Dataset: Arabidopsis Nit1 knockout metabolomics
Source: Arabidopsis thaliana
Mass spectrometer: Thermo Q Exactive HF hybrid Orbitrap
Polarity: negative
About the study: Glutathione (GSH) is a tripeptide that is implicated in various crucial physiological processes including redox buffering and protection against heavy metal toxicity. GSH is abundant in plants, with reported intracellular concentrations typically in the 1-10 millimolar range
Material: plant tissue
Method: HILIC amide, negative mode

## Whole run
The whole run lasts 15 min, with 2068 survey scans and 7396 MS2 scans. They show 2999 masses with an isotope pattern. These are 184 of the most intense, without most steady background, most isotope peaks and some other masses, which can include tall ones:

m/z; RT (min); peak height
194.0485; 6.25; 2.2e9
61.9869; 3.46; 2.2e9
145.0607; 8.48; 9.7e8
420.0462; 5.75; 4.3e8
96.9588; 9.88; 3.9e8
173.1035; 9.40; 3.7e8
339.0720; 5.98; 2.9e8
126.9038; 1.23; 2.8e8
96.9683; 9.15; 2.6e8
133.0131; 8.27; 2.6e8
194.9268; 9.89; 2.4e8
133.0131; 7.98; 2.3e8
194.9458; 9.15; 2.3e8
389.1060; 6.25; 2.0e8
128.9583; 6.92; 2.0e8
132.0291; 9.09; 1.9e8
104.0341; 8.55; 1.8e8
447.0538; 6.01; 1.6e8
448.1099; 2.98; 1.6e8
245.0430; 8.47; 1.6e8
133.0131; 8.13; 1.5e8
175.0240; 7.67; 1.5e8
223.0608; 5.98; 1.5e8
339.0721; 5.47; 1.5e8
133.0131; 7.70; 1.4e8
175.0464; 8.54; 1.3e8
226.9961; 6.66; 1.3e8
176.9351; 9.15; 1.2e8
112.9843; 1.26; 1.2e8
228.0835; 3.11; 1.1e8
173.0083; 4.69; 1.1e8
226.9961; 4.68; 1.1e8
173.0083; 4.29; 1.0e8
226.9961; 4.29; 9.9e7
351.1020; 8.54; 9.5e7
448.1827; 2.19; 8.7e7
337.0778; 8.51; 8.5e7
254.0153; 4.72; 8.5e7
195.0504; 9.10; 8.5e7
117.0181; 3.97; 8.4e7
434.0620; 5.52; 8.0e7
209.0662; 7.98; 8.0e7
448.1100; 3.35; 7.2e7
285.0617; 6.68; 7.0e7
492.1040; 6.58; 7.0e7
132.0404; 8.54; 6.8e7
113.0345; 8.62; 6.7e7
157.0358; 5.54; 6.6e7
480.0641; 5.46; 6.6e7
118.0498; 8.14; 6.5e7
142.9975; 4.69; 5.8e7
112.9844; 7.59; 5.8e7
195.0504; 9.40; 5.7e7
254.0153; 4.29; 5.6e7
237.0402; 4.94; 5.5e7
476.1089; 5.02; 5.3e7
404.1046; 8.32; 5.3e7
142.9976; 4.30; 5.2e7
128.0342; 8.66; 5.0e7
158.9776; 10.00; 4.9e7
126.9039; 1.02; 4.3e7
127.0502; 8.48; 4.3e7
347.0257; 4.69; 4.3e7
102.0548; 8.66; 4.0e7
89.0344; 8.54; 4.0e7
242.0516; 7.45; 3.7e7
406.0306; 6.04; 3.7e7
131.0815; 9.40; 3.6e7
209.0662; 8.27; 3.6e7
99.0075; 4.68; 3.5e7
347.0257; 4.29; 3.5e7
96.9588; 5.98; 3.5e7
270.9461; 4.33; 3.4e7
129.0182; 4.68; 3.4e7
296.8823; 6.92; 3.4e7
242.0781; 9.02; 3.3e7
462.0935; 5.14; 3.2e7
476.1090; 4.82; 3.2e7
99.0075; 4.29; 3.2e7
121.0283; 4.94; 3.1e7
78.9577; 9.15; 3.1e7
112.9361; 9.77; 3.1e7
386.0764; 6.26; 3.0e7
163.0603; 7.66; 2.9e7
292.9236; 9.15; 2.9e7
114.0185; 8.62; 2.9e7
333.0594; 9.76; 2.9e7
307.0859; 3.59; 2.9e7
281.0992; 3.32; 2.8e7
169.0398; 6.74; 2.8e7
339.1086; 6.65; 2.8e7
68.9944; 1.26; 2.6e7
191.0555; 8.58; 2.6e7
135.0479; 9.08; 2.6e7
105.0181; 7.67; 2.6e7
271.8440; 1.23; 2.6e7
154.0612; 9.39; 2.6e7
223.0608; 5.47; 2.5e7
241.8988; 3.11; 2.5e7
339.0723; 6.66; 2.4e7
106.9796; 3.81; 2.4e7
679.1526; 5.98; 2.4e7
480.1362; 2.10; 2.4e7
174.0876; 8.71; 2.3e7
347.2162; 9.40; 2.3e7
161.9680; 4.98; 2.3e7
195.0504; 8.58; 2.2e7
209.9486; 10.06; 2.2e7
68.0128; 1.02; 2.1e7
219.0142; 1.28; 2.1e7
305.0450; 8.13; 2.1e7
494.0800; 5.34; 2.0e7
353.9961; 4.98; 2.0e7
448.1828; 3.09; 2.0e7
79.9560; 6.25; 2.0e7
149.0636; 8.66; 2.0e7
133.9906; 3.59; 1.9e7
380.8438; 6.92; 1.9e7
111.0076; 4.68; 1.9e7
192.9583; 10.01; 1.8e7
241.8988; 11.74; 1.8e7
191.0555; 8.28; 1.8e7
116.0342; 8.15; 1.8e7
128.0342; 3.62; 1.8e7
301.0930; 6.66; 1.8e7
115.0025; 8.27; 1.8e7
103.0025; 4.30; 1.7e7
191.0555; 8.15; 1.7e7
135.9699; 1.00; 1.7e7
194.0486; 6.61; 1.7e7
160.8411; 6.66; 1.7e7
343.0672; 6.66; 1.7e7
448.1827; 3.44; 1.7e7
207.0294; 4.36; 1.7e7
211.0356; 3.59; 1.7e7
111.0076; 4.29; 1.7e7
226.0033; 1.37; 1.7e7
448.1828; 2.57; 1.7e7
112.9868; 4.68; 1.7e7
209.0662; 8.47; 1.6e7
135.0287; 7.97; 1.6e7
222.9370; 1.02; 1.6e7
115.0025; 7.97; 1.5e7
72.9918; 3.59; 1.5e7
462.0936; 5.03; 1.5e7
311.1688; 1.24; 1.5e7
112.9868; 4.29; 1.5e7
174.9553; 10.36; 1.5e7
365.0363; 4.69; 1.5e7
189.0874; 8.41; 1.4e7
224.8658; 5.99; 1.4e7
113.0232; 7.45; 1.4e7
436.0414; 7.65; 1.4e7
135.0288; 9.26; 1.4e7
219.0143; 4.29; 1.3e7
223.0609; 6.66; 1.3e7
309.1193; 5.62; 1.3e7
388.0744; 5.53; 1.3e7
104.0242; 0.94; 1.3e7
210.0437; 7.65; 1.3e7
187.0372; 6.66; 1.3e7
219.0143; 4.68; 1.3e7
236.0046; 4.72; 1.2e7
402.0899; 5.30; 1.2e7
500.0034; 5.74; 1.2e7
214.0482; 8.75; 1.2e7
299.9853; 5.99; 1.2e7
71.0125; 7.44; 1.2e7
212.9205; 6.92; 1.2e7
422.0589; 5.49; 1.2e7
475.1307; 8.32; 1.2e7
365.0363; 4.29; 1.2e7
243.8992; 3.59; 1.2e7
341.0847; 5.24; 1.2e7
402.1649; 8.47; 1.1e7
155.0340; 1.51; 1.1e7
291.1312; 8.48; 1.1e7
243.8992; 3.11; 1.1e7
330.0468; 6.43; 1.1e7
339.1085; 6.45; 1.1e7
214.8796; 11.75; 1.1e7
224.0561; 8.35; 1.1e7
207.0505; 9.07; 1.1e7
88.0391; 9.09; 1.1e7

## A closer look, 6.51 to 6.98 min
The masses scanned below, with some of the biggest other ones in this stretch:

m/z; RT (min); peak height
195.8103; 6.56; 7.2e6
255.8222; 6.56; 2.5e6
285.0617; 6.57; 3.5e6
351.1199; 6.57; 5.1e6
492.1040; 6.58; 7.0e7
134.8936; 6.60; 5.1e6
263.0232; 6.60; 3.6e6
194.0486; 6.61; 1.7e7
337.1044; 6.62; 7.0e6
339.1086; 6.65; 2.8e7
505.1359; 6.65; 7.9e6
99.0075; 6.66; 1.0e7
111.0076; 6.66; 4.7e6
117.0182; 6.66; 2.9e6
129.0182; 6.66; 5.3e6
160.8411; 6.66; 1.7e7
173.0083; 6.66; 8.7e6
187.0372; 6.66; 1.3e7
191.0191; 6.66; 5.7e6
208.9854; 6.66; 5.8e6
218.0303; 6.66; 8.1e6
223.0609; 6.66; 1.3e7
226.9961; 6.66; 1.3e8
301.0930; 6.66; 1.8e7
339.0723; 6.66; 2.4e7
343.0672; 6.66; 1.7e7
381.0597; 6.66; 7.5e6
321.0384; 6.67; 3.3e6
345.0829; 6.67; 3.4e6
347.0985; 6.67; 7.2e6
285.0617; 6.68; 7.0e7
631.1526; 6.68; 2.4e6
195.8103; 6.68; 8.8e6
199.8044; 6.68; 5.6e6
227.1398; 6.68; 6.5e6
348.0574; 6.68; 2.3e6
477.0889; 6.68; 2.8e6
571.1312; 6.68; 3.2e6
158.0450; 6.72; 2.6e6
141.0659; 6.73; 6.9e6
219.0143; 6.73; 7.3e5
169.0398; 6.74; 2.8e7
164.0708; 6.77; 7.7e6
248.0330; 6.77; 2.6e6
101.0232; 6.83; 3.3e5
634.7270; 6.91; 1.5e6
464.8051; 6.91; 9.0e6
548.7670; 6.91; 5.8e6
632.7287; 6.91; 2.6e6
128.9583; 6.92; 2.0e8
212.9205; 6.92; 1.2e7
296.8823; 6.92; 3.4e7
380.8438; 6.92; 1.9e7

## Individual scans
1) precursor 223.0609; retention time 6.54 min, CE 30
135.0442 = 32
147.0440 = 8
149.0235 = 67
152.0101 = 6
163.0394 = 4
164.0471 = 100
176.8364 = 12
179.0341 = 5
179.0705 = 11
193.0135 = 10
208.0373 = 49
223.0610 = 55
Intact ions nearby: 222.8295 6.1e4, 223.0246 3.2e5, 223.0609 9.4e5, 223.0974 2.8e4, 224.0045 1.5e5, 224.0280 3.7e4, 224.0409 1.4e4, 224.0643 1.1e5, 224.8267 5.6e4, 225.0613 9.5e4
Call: Putatively Sinapic acid (C11H12O5, [M-H]-): COc1cc(C=CC(=O)O)cc(OC)c1O. (Phenylpropanoids and polyketides / Cinnamic acids and derivatives)

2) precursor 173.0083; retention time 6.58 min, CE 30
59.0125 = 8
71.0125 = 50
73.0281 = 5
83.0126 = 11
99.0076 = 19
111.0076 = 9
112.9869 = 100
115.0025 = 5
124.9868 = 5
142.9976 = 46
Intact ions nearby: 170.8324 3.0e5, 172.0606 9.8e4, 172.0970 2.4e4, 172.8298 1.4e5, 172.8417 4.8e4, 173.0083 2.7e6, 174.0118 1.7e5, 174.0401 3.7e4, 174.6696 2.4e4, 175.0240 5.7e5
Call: Dehydroascorbic acid, C6H6O6, [M-H]-, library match (level 2). SMILES O=C1OC(C(O)CO)C(=O)C1=O. Compound class: Lactones.

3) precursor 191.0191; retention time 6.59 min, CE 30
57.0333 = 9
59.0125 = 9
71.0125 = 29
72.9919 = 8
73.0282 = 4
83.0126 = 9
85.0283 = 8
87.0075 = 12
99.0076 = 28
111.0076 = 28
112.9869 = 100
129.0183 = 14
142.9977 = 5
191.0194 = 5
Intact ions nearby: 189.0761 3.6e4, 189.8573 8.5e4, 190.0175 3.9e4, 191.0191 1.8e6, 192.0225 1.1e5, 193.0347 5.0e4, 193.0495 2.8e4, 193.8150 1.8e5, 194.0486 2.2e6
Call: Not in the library, but it fragments like Dehydroascorbic acid (O=C1OC(C(O)CO)C(=O)C1=O) offset by +18.0106 = +H2O. That gives C6H7O7-. Reads as water added: a hydrated form, or a less dehydrated ion of the same compound. The scaffold is a hypothesis.

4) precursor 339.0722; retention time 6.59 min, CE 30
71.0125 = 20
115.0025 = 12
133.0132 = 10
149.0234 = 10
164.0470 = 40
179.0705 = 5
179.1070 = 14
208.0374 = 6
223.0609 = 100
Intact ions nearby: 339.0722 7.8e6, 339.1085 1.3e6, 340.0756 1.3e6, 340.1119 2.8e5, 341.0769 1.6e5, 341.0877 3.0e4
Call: Formula C15H16O9, ion [M-H]-. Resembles Sinapoyl malate (c1c(C=CC(=O)OC(CC(=O)O)C(=O)O)cc(OC)c(O)c1OC) but not peak for peak; possibly an isomer. (Cinnamic acids and derivatives)

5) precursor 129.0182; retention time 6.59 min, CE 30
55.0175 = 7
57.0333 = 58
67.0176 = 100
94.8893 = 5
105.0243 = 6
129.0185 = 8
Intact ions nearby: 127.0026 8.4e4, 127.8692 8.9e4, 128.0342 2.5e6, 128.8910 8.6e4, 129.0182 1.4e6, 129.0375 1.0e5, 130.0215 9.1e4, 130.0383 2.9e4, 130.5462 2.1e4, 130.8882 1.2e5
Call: Ion formula C5H5O4-; adduct and structure open. Confidence 1.00.

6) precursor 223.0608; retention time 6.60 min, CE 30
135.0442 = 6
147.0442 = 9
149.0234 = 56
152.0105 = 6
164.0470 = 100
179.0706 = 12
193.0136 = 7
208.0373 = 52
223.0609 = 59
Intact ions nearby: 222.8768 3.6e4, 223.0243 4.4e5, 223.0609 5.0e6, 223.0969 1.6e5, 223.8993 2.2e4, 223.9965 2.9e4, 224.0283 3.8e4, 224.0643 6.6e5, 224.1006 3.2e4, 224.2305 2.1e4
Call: Appears at about the same time as scan 4, whose fragments include this mass, so it may be a piece broken off in the ion source. Without that clue: Level 2: Sinapic acid | C11H12O5 | [M-H]- | COc1cc(C=CC(=O)O)cc(OC)c1O. Compound class: Cinnamic acids and derivatives.

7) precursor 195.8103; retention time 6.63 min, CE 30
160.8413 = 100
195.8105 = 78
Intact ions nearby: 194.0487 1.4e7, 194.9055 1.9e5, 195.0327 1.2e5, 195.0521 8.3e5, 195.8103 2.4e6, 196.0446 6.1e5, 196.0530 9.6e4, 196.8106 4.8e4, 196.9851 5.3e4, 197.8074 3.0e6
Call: Likely inorganic or metal-containing ion. A better scan would help confirm this. Confidence 0.78.

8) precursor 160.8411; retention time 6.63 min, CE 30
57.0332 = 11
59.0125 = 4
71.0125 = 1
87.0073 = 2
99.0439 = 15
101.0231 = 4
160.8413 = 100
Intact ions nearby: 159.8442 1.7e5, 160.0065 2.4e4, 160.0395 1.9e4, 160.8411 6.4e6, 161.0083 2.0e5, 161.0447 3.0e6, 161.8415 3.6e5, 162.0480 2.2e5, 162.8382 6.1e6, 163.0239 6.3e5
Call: Formula: undetermined. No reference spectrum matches.

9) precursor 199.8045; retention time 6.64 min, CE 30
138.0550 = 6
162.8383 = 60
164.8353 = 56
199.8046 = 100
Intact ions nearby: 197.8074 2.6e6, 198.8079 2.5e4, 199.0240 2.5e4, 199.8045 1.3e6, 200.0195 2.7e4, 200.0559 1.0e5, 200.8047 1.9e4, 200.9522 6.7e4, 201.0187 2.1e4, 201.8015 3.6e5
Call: Likely inorganic or metal-containing ion. A better scan would help confirm this. Confidence 0.78.

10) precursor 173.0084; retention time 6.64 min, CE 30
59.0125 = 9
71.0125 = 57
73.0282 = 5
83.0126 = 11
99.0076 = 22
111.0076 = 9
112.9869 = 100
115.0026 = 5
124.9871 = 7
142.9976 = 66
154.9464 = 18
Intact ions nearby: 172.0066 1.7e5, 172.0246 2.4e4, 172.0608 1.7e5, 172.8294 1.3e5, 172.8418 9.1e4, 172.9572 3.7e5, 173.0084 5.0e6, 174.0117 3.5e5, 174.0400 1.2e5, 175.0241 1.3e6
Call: Dehydroascorbic acid, C6H6O6, [M-H]-, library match (level 2). SMILES O=C1OC(C(O)CO)C(=O)C1=O. Belongs to Organoheterocyclic compounds > Lactones.

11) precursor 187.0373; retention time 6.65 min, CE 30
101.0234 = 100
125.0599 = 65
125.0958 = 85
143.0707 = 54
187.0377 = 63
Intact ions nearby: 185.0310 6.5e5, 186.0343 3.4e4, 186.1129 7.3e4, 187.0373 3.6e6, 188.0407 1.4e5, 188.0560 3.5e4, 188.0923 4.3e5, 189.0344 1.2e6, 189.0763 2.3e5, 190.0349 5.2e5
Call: Likely inorganic or metal-containing ion. A better scan would help confirm this. Confidence 0.78.

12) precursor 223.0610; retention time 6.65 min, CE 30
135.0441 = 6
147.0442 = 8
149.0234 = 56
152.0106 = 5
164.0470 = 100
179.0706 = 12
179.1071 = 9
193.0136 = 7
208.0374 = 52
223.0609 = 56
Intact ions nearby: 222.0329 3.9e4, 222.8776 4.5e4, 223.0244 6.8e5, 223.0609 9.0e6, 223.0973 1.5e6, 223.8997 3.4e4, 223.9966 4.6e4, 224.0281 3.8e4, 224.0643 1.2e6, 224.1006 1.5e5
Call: Comes out with scan 4, which has this ion among its fragments, so it may be a piece formed before the scan. Without that clue: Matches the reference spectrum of Sinapic acid. Formula C11H12O5, ion [M-H]-, structure COc1cc(C=CC(=O)O)cc(OC)c1O. (Phenylpropanoids and polyketides > Cinnamic acids and derivatives)

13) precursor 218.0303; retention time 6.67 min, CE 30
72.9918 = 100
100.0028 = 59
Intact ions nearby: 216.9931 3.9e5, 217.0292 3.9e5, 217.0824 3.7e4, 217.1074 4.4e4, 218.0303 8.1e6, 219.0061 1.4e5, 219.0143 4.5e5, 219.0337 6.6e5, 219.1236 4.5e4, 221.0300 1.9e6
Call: By mass alone: 100.0028 C3H2NO3-, 72.9918 C2HO3-. Candidate ion formulas, none certain: C7H8NO7-, score 0.90. The first would be C7H9NO7 as [M-H]-. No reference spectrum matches.

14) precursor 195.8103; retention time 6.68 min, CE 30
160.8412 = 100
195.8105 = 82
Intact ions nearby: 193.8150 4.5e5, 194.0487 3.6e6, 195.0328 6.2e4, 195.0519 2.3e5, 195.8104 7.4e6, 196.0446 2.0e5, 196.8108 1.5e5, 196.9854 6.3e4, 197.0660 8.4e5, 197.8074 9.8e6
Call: Likely inorganic or metal-containing ion. Confidence 0.80.

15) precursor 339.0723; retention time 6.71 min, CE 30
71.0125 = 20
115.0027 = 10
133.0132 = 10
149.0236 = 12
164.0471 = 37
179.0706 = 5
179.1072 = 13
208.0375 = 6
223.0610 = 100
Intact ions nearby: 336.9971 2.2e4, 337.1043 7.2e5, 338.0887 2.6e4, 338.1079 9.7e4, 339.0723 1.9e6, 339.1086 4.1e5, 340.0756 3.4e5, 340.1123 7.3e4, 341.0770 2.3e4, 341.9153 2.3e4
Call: Putatively Sinapoyl malate (C15H16O9, [M-H]-): COc1cc(C=CC(=O)OC(CC(=O)O)C(=O)O)cc(OC)c1O. (Phenylpropanoids and polyketides > Cinnamic acids and derivatives)

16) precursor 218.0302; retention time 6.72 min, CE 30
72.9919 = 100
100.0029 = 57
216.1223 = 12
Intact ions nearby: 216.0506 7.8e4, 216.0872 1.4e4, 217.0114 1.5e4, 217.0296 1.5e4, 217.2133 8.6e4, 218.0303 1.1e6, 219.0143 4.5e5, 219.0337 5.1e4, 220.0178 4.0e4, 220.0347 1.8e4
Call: Best formula C7H9NO7 as [M-H]-; not identified further.

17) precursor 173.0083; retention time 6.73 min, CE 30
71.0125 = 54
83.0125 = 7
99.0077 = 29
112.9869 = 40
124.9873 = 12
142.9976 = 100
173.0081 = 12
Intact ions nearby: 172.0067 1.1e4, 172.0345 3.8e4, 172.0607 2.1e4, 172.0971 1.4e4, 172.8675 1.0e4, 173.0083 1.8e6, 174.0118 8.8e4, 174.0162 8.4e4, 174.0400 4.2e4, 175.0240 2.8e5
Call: Dehydroascorbic acid, C6H6O6, [M-H]-, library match (level 2). SMILES O=C1OC(C(O)CO)C(=O)C1=O. Compound class: Organoheterocyclic compounds > Lactones.

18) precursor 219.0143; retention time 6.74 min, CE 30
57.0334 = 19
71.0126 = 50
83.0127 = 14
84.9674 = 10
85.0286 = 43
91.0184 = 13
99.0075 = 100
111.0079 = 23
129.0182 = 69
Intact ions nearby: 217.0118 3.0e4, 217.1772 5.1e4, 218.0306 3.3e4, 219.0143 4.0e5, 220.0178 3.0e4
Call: Ion formula C7H7O8-; adduct and structure open. Confidence 0.99.

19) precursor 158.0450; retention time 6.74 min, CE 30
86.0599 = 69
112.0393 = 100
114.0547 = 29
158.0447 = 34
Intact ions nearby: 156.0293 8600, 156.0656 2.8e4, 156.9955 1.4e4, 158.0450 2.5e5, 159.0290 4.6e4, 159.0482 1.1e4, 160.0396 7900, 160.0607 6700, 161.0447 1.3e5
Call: Ion formula C6H8NO4-; adduct and structure open. Confidence 1.00.

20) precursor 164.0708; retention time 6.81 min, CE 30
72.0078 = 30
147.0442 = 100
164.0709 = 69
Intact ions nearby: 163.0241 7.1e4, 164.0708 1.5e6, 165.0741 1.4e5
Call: [M-H]- of C9H11NO2: Phenylalanine, NC(Cc1ccccc1)C(=O)O. Confidence 0.97. Likely class: Carboxylic acids and derivatives.
Chance of each structure for C9H11NO2 [M-H]-: Phenylalanine, NC(Cc1ccccc1)C(=O)O (0.97); none of these (0.03)

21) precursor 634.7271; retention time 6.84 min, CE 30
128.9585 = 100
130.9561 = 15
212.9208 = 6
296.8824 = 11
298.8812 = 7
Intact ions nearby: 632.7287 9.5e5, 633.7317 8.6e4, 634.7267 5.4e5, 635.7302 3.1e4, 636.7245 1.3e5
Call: Likely inorganic or metal-containing ion. Confidence 0.80.

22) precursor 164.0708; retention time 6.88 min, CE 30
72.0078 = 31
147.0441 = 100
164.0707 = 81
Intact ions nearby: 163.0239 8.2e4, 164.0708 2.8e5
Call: C9H10NO2-; most likely C9H11NO2 as [M-H]-. No structure assigned. Confidence 0.98.
Chance of each structure for C9H11NO2 [M-H]-: Phenylalanine, NC(Cc1ccccc1)C(=O)O (0.14); none of these (0.86)

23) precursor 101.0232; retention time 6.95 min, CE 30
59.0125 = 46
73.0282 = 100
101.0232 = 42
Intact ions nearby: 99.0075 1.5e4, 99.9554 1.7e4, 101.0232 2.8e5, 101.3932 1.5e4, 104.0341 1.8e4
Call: Ion formula C4H5O3-; adduct and structure open. Confidence 0.91.

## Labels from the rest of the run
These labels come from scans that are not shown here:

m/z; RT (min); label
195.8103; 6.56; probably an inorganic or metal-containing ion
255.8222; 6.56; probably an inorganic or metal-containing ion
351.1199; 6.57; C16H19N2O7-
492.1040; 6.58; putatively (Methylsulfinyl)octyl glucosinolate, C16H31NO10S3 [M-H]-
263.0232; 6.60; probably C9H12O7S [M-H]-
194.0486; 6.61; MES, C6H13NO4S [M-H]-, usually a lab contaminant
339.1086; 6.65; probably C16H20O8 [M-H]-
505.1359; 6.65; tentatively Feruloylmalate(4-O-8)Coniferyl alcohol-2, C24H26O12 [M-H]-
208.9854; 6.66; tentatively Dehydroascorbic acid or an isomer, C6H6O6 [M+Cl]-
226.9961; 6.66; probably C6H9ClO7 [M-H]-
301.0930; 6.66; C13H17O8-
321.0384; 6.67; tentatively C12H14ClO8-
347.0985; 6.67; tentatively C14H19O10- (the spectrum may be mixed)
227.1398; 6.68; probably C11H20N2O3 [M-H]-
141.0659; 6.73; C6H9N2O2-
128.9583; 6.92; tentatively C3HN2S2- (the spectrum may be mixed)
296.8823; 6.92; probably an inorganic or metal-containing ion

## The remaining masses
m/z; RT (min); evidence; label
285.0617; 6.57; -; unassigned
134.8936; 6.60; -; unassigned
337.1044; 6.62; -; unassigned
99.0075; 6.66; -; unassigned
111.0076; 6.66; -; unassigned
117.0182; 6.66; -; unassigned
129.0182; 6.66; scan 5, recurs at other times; C5H5O4- (perhaps background, or a peak's tail)
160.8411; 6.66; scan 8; unassigned
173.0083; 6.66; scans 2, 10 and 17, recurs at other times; putatively Dehydroascorbic acid, C6H6O6 [M-H]- (perhaps background, or a peak's tail)
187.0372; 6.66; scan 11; probably an inorganic or metal-containing ion
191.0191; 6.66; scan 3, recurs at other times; C6H7O7- (perhaps background, or a peak's tail)
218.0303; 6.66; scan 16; probably C7H9NO7 [M-H]-
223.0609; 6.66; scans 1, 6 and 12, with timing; putatively Sinapic acid, C11H12O5 [M-H]-, though it may just be an in-source fragment of the molecule that gives 339.0723 (putatively Sinapoyl malate)
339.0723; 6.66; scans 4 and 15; putatively Sinapoyl malate, C15H16O9 [M-H]-
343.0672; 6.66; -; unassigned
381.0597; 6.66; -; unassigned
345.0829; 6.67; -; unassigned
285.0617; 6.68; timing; probably [M-H]- of the molecule that gives 321.0384 (tentatively C12H14O8)
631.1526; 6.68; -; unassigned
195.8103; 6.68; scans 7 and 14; probably an inorganic or metal-containing ion
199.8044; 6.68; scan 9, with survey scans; probably an isotope peak of 197.8074
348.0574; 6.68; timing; probably [M+NO3]- of the molecule that gives 321.0384 (tentatively C12H14O8)
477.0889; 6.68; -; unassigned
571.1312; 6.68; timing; probably [2M-H]- of the molecule that gives 321.0384 (tentatively C12H14O8)
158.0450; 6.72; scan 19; C6H8NO4-
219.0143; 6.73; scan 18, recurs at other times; C7H7O8- (perhaps background, or a peak's tail)
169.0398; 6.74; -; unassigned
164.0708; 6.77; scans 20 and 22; Phenylalanine, C9H11NO2 [M-H]-
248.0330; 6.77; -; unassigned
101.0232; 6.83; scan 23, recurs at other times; C4H5O3- (perhaps background, or a peak's tail)
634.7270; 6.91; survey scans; probably an isotope peak of 632.7287
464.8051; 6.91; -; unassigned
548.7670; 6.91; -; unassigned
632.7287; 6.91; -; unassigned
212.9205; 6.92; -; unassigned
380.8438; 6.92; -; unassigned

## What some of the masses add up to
- At 6.67 min, 4 masses probably come from one molecule, C12H14O8: 321.0384 [M+Cl]-, 285.0617 [M-H]-, 348.0574 [M+NO3]- and 571.1312 [2M-H]-.